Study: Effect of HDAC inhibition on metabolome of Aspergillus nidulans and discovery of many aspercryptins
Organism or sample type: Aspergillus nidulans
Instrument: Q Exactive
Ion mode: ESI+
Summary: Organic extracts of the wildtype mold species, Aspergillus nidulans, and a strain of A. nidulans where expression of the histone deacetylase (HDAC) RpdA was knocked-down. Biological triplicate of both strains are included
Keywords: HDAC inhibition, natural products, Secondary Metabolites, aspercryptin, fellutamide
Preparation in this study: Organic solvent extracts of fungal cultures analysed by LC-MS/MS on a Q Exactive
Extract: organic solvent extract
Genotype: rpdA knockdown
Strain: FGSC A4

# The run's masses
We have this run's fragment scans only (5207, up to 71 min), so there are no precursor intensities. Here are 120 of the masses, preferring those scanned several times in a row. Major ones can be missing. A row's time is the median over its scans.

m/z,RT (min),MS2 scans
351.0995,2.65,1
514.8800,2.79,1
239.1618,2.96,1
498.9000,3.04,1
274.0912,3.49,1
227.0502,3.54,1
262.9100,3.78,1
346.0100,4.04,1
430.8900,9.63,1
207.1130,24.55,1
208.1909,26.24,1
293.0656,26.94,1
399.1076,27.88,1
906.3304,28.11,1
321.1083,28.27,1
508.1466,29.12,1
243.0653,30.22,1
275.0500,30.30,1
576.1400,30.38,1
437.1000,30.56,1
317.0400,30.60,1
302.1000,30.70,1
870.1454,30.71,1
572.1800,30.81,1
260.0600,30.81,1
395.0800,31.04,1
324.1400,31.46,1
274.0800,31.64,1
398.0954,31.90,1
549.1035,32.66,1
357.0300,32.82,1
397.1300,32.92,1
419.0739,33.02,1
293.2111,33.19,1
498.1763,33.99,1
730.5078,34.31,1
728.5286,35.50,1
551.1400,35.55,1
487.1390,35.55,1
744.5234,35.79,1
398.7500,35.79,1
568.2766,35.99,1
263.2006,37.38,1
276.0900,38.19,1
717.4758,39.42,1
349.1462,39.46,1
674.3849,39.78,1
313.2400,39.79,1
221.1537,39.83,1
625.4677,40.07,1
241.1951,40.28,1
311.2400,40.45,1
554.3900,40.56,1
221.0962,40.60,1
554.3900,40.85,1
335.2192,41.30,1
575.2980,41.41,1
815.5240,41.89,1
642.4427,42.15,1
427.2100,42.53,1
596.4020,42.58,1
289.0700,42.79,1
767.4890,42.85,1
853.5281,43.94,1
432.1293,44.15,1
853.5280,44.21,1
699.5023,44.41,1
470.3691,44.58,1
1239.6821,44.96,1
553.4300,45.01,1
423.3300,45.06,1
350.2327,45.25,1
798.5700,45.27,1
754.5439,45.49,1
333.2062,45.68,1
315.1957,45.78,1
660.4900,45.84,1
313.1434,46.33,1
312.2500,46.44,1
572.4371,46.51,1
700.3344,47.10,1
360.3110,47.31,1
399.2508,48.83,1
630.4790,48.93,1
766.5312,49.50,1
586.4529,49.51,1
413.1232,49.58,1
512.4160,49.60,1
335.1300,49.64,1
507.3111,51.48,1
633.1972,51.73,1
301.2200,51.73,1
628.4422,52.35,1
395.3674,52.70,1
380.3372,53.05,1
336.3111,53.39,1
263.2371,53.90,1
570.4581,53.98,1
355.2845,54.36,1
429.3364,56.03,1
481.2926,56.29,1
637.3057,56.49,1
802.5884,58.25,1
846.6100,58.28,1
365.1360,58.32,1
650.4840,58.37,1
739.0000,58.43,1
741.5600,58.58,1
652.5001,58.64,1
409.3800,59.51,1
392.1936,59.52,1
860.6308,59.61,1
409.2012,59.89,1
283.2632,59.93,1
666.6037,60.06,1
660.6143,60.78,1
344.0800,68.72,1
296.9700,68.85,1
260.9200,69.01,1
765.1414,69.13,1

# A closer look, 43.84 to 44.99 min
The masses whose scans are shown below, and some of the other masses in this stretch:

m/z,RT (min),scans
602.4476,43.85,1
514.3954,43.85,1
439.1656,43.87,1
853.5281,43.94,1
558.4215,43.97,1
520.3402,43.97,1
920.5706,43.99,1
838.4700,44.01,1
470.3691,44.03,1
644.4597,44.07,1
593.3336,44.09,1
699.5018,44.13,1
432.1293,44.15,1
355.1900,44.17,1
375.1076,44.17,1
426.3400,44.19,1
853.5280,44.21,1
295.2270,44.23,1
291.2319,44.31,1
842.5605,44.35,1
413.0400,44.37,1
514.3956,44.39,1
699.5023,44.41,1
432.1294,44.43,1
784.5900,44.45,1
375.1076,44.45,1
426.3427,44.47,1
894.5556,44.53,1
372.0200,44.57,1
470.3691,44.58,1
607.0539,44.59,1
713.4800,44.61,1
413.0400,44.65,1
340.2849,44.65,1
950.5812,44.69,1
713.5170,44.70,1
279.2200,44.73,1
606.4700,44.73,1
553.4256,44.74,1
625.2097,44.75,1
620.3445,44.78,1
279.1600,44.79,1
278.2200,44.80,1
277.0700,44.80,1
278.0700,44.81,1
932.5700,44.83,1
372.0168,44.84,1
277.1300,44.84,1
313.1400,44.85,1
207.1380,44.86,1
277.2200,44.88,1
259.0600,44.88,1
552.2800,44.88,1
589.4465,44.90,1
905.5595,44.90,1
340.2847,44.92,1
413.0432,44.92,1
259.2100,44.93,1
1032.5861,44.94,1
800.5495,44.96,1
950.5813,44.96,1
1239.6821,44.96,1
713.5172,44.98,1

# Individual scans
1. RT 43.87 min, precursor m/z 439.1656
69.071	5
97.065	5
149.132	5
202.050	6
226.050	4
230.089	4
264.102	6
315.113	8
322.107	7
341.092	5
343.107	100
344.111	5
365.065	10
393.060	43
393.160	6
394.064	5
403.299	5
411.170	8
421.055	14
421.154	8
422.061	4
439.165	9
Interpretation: Ion formula probably C27H23N2O4+. Estimated probability 0.58.
Fragment ions: 439.165: C27H23N2O4+ (precursor); 421.154: C27H21N2O3+ (H2O lost); 411.170: C26H23N2O3+ (CO lost); 393.160: C26H21N2O2+ (CH2O2 lost); 343.107: C21H15N2O3+ (C6H8O lost); 341.092: C21H13N2O3+ (C6H10O lost); 322.107: C19H16NO4+; 315.113: C20H15N2O2+; 264.102: C17H14NO2+; 226.050: C13H8NO3+; 202.050: C11H8NO3+; 97.065: C6H9O+; 69.071: C5H9+
Possible structures for C27H22N2O4 [M+H]+ (probability): Quinone C1-1, C=CC(C)(C)c1[nH]c2ccccc2c1C1=C(O)C(=O)C(c2c[nH]c3ccccc23)=C(O)C1=O (0.38); Semicochliodinol A, CC(C)=CCc1ccc2[nH]cc(C3=C(O)C(=O)C(c4c[nH]c5ccccc45)=C(O)C3=O)c2c1 (0.06); other (0.56)

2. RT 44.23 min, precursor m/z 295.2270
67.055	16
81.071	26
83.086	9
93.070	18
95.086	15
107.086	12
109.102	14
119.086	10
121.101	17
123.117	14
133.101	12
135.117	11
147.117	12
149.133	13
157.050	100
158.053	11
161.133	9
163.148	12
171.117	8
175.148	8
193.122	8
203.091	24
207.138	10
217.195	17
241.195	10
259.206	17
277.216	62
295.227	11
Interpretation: Composition C18H31O3+; not identified further. Estimated probability 1.00.
Fragment ions: 295.227: C18H31O3+ (precursor); 277.216: C18H29O2+ (H2O lost); 259.206: C18H27O+ (2 H2O lost); 241.195: C18H25+ (3 H2O lost); 217.195: C16H25+ (C2H6O3 lost); 207.138: C13H19O2+ (C5H12O lost); 193.122: C12H17O2+; 175.148: C13H19+; 163.148: C12H19+; 161.133: C12H17+; 149.133: C11H17+; 147.117: C11H15+; 135.117: C10H15+; 133.101: C10H13+; 123.117: C9H15+; 121.101: C9H13+; 119.086: C9H11+; 109.102: C8H13+; 107.086: C8H11+; 95.086: C7H11+; 93.070: C7H9+; 83.086: C6H11+; 81.071: C6H9+; 67.055: C5H7+

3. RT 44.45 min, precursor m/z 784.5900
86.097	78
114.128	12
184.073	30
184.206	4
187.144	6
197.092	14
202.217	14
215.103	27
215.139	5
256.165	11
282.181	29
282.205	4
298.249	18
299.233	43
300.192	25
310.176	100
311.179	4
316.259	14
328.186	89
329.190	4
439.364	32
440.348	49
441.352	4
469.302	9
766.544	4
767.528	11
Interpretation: Low-mass fragments fit 114.128 C7H16N+, 86.097 C5H12N+. Formula: undetermined. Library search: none.

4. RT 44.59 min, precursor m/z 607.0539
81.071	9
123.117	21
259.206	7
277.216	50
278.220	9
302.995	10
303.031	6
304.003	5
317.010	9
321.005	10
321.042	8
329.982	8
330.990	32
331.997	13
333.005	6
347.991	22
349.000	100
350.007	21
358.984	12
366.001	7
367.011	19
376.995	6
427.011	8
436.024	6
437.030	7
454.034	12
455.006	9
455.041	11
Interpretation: Low-mass fragments fit 123.117 C9H15+, 81.071 C6H9+. Formula: undetermined. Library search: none.

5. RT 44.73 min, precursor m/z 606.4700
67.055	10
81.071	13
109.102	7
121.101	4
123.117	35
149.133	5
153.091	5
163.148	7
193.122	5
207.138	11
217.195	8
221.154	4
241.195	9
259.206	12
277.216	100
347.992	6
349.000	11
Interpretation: Low-mass fragments fit 163.148 C12H19+, 149.133 C11H17+, 123.117 C9H15+, 109.102 C8H13+, 81.071 C6H9+, 67.055 C5H7+. Formula candidates: C36H64NO6+, score 0.16. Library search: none.

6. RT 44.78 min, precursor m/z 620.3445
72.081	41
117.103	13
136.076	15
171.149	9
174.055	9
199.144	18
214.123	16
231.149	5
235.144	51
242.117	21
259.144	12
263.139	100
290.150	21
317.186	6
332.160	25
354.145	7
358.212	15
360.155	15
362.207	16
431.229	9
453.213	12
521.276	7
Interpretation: Ion C34H46N5O6+, likely [M+H]+ of C34H45N5O6; structure open. Estimated probability 0.82. Likely class: Carboxylic acids and derivatives.
Fragment ions: 521.276: C29H37N4O5+ (C5H9NO lost); 453.213: C24H29N4O5+; 431.229: C22H31N4O5+; 362.207: C19H28N3O4+; 360.155: C18H22N3O5+; 358.212: C20H28N3O3+; 354.145: C19H20N3O4+; 332.160: C17H22N3O4+; 290.150: C15H20N3O3+; 263.139: C14H19N2O3+; 259.144: C15H19N2O2+; 242.117: C15H16NO2+; 235.144: C13H19N2O2+; 231.149: C14H19N2O+; 214.123: C14H16NO+; 199.144: C10H19N2O2+; 174.055: C10H8NO2+; 171.149: C9H19N2O+; 136.076: C8H10NO+; 117.103: C5H13N2O+; 72.081: C4H10N+
Possible structures for C34H45N5O6 [M+H]+ (probability): C=CC(C)(C)Nc1ccccc1C(=O)CC1NC(=O)C(C(C)C)NC(=O)C(C(C)C)NC(=O)C(Cc2ccc(O)cc2)NC1=O (in silico) (0.12); other (0.88)

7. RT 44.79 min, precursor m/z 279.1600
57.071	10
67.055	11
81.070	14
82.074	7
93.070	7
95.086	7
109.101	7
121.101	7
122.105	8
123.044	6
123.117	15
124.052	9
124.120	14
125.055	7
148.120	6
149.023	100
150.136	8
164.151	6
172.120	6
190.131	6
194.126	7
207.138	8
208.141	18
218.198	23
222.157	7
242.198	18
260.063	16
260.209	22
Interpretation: Ion C16H23O4+, likely [M+H]+ of C16H22O4; structure open. Estimated probability 0.91. Likely class: Benzene and substituted derivatives. This scan alone may not settle the call.
Fragment ions: 207.138: C13H19O2+ (C3H4O2 lost); 149.023: C8H5O3+; 123.117: C9H15+; 123.044: C7H7O2+; 121.101: C9H13+; 109.101: C8H13+; 95.086: C7H11+; 93.070: C7H9+; 81.070: C6H9+; 67.055: C5H7+; 57.071: C4H9+

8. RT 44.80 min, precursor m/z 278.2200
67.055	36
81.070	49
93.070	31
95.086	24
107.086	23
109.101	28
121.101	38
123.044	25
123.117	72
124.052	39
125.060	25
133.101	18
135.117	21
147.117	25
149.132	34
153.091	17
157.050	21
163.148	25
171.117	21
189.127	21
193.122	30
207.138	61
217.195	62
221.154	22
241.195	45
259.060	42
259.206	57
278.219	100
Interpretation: Ion formula probably C18H29O2+. The selected precursor is its M+1 isotope peak. Estimated probability 0.68.

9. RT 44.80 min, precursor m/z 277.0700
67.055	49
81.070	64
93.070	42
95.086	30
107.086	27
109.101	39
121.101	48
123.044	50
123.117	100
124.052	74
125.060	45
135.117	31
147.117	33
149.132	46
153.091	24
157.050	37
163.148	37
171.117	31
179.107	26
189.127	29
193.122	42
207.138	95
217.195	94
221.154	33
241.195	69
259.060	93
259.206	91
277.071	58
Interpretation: Precursor loses H2O to 259.060. Low-mass fragments fit 121.101 C9H13+, 109.101 C8H13+, 107.086 C8H11+, 95.086 C7H11+, 93.070 C7H9+, 81.070 C6H9+, 67.055 C5H7+. Formula: undetermined. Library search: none.

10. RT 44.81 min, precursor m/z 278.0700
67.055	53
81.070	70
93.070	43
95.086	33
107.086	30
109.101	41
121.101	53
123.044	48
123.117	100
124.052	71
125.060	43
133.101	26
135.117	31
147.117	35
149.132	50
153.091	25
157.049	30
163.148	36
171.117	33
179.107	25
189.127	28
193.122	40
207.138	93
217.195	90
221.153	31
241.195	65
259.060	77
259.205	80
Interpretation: Low-mass fragments fit 133.101 C10H13+, 123.117 C9H15+, 121.101 C9H13+, 109.101 C8H13+, 107.086 C8H11+, 95.086 C7H11+, 93.070 C7H9+, 81.070 C6H9+, 67.055 C5H7+. Formula: undetermined. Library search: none.

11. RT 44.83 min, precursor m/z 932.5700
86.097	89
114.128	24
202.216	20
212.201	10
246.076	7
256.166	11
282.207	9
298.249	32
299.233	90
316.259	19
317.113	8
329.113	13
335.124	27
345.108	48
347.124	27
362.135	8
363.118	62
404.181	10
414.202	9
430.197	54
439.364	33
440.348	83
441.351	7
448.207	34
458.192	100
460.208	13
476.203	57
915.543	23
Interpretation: Precursor loses NH3 to 915.543. Low-mass fragments fit 114.128 C7H16N+, 86.097 C5H12N+. Possible markers: 86.097 (leucine or isoleucine immonium). Formula: undetermined. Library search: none.

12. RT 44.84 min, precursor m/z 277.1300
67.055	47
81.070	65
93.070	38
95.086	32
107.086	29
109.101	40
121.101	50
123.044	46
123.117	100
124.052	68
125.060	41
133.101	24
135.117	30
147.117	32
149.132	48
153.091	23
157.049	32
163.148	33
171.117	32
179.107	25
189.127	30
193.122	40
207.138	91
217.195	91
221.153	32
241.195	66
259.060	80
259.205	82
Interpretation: Ion formula probably C12H21O7+. This scan alone may not settle the call. Estimated probability 0.58.
Fragment ions: 179.107: C11H15O2+; 157.049: C7H9O4+; 153.091: C9H13O2+; 147.117: C11H15+; 135.117: C10H15+; 133.101: C10H13+; 125.060: C7H9O2+; 124.052: C7H8O2+•; 123.117: C9H15+; 123.044: C7H7O2+; 121.101: C9H13+; 109.101: C8H13+; 107.086: C8H11+; 95.086: C7H11+; 93.070: C7H9+; 81.070: C6H9+; 67.055: C5H7+
Possible structures for C12H20O7 [M+H]+ (probability): Triethyl citrate, CCOC(=O)CC(O)(CC(=O)OCC)C(=O)OCC (0.10); other (0.90)

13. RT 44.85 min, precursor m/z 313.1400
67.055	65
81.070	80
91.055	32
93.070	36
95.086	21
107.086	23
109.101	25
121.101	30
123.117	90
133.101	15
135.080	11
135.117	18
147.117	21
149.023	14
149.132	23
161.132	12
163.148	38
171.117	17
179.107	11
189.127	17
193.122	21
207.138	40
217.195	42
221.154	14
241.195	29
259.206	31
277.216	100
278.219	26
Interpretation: Low-mass fragments fit 171.117 C13H15+, 163.148 C12H19+, 161.132 C12H17+, 149.132 C11H17+, 147.117 C11H15+, 135.117 C10H15+, 133.101 C10H13+, 123.117 C9H15+, 121.101 C9H13+, 109.101 C8H13+, 107.086 C8H11+, 95.086 C7H11+, 93.070 C7H9+, 91.055 C7H7+, 81.070 C6H9+, 67.055 C5H7+. Possible markers: 91.055 (benzyl or tropylium). Formula: undetermined. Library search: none.

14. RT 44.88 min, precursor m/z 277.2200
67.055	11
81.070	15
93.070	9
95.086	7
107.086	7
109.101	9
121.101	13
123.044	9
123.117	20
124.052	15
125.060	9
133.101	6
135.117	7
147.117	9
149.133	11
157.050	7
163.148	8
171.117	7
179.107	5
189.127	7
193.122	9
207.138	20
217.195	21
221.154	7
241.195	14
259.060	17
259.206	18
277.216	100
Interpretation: Low-mass fragments fit 67.055 C5H7+. Formula: undetermined. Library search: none.

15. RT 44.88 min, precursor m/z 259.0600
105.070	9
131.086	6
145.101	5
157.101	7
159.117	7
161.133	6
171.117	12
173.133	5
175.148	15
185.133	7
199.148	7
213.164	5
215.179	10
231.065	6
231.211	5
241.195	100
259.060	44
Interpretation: Low-mass fragments fit 105.070 C8H9+. Formula: undetermined. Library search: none.

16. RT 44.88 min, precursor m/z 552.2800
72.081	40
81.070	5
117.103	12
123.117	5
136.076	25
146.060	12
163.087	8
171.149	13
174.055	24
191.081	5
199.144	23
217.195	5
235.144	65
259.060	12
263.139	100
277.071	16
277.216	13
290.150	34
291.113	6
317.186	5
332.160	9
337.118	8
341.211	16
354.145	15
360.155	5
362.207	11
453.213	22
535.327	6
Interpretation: Ion C29H38N5O6+, likely [M+H]+ of C29H37N5O6; structure open. Estimated probability 0.81. Likely class: Carboxylic acids and derivatives.
Fragment ions: 453.213: C24H29N4O5+ (C5H9NO lost); 362.207: C19H28N3O4+; 360.155: C18H22N3O5+; 354.145: C19H20N3O4+; 332.160: C17H22N3O4+; 317.186: C18H25N2O3+; 291.113: C18H15N2O2+; 290.150: C15H20N3O3+; 277.216: C18H29O2+; 277.071: C14H13O6+; 263.139: C14H19N2O3+; 259.060: C14H11O5+; 235.144: C13H19N2O2+; 217.195: C16H25+; 199.144: C10H19N2O2+; 191.081: C10H11N2O2+; 174.055: C10H8NO2+; 171.149: C9H19N2O+; 163.087: C9H11N2O+; 146.060: C9H8NO+; 136.076: C8H10NO+; 123.117: C9H15+; 117.103: C5H13N2O+; 81.070: C6H9+; 72.081: C4H10N+

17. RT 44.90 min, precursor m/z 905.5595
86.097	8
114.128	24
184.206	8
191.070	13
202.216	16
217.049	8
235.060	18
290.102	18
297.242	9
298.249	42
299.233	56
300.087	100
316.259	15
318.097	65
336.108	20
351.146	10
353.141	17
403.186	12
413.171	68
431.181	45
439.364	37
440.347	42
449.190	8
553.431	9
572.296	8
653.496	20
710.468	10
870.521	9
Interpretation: Low-mass fragments fit 114.128 C7H16N+, 86.097 C5H12N+. Formula: undetermined. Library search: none.

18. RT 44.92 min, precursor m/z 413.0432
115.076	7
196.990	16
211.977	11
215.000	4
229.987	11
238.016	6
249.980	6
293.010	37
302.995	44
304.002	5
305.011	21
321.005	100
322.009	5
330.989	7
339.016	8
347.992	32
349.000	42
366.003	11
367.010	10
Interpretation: Probably not a sample metabolite as such: iron adduct ion, FeC15H19NO9+. Estimated probability 0.89.

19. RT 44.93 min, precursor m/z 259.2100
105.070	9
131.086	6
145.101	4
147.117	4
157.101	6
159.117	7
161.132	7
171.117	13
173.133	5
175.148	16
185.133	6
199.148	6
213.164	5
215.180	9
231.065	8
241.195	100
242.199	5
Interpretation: Formula: undetermined. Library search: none.

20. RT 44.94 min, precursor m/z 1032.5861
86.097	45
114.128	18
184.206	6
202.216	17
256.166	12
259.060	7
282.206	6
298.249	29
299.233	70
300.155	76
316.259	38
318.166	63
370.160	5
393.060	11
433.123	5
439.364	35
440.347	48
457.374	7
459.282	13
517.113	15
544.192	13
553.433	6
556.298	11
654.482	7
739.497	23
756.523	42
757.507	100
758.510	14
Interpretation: Low-mass fragments fit 114.128 C7H16N+, 86.097 C5H12N+. Possible markers: 86.097 (leucine or isoleucine immonium). Formula: undetermined. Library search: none.

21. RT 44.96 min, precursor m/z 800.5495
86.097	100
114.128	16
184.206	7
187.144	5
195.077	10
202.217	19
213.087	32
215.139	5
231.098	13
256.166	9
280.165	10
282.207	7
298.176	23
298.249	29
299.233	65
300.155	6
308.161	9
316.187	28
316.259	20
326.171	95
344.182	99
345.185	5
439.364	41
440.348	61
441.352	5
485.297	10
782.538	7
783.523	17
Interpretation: Precursor loses NH3 to 783.523. Low-mass fragments fit 114.128 C7H16N+, 86.097 C5H12N+. Formula: undetermined. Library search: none.

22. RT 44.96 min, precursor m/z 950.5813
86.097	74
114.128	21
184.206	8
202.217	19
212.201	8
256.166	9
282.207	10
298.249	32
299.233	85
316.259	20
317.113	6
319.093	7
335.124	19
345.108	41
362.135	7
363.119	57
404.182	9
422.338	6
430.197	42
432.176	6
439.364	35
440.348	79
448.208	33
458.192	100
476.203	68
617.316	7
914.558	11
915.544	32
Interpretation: Precursor loses H2O + NH3 to 915.544. Low-mass fragments fit 114.128 C7H16N+, 86.097 C5H12N+. Possible markers: 86.097 (leucine or isoleucine immonium). Formula: undetermined. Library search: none.

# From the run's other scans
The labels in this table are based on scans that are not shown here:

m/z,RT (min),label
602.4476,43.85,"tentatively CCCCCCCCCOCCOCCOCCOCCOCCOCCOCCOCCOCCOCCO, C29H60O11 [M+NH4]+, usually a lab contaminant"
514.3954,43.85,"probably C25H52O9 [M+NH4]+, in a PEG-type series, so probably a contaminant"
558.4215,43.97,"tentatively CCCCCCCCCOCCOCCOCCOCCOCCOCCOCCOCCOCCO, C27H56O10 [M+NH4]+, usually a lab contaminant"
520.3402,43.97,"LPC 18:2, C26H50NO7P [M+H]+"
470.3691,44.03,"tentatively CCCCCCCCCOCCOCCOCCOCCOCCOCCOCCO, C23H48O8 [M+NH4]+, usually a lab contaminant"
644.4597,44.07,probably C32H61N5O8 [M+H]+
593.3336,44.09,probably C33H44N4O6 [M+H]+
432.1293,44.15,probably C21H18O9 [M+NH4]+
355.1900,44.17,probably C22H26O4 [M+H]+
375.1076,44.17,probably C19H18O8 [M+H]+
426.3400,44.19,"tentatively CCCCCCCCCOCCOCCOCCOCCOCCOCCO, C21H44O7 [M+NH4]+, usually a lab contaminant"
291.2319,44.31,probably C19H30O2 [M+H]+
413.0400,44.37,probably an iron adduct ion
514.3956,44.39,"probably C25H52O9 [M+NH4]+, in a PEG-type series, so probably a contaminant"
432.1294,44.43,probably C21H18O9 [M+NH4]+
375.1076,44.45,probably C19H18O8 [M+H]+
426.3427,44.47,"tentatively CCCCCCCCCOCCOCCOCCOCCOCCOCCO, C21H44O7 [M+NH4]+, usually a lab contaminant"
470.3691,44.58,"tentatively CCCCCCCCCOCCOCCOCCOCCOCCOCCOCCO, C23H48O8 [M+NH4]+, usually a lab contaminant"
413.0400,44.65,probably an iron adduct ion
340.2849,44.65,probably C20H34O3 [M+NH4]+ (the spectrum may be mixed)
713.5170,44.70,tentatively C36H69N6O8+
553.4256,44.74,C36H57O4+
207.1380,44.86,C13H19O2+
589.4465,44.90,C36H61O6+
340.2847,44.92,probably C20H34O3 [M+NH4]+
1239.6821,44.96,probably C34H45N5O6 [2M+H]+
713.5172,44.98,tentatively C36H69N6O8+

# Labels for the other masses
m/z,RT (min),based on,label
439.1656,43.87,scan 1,tentatively C27H23N2O4+
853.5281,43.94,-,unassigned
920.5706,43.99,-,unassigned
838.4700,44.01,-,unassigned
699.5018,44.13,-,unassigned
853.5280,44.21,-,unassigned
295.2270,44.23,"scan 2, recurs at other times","C18H31O3+ (perhaps background, or a peak's tail)"
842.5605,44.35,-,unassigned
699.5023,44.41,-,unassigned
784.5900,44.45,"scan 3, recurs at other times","unassigned (perhaps background, or a peak's tail)"
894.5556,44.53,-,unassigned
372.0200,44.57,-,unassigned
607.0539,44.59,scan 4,unassigned
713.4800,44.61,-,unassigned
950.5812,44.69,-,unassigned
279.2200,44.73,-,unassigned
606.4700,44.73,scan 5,unassigned
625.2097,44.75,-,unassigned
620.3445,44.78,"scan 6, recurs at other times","probably C34H45N5O6 [M+H]+ (perhaps background, or a peak's tail)"
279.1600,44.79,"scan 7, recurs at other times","probably C16H22O4 [M+H]+ (perhaps background, or a peak's tail)"
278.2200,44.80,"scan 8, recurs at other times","perhaps an isotope peak of C18H29O2+ (perhaps background, or a peak's tail)"
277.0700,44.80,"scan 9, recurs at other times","unassigned (perhaps background, or a peak's tail)"
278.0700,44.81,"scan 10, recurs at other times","unassigned (perhaps background, or a peak's tail)"
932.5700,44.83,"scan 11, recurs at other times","unassigned (perhaps background, or a peak's tail)"
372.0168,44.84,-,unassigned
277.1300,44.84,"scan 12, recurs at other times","tentatively C12H21O7+ (perhaps background, or a peak's tail)"
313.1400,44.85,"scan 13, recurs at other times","unassigned (perhaps background, or a peak's tail)"
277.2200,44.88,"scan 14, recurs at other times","unassigned (perhaps background, or a peak's tail)"
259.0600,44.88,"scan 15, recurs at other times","unassigned (perhaps background, or a peak's tail)"
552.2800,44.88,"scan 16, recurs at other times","probably C29H37N5O6 [M+H]+ (perhaps background, or a peak's tail)"
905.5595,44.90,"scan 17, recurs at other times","unassigned (perhaps background, or a peak's tail)"
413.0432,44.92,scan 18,probably an iron adduct ion
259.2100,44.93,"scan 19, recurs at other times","unassigned (perhaps background, or a peak's tail)"
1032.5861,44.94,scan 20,unassigned
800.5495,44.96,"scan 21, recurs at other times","unassigned (perhaps background, or a peak's tail)"
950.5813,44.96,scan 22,unassigned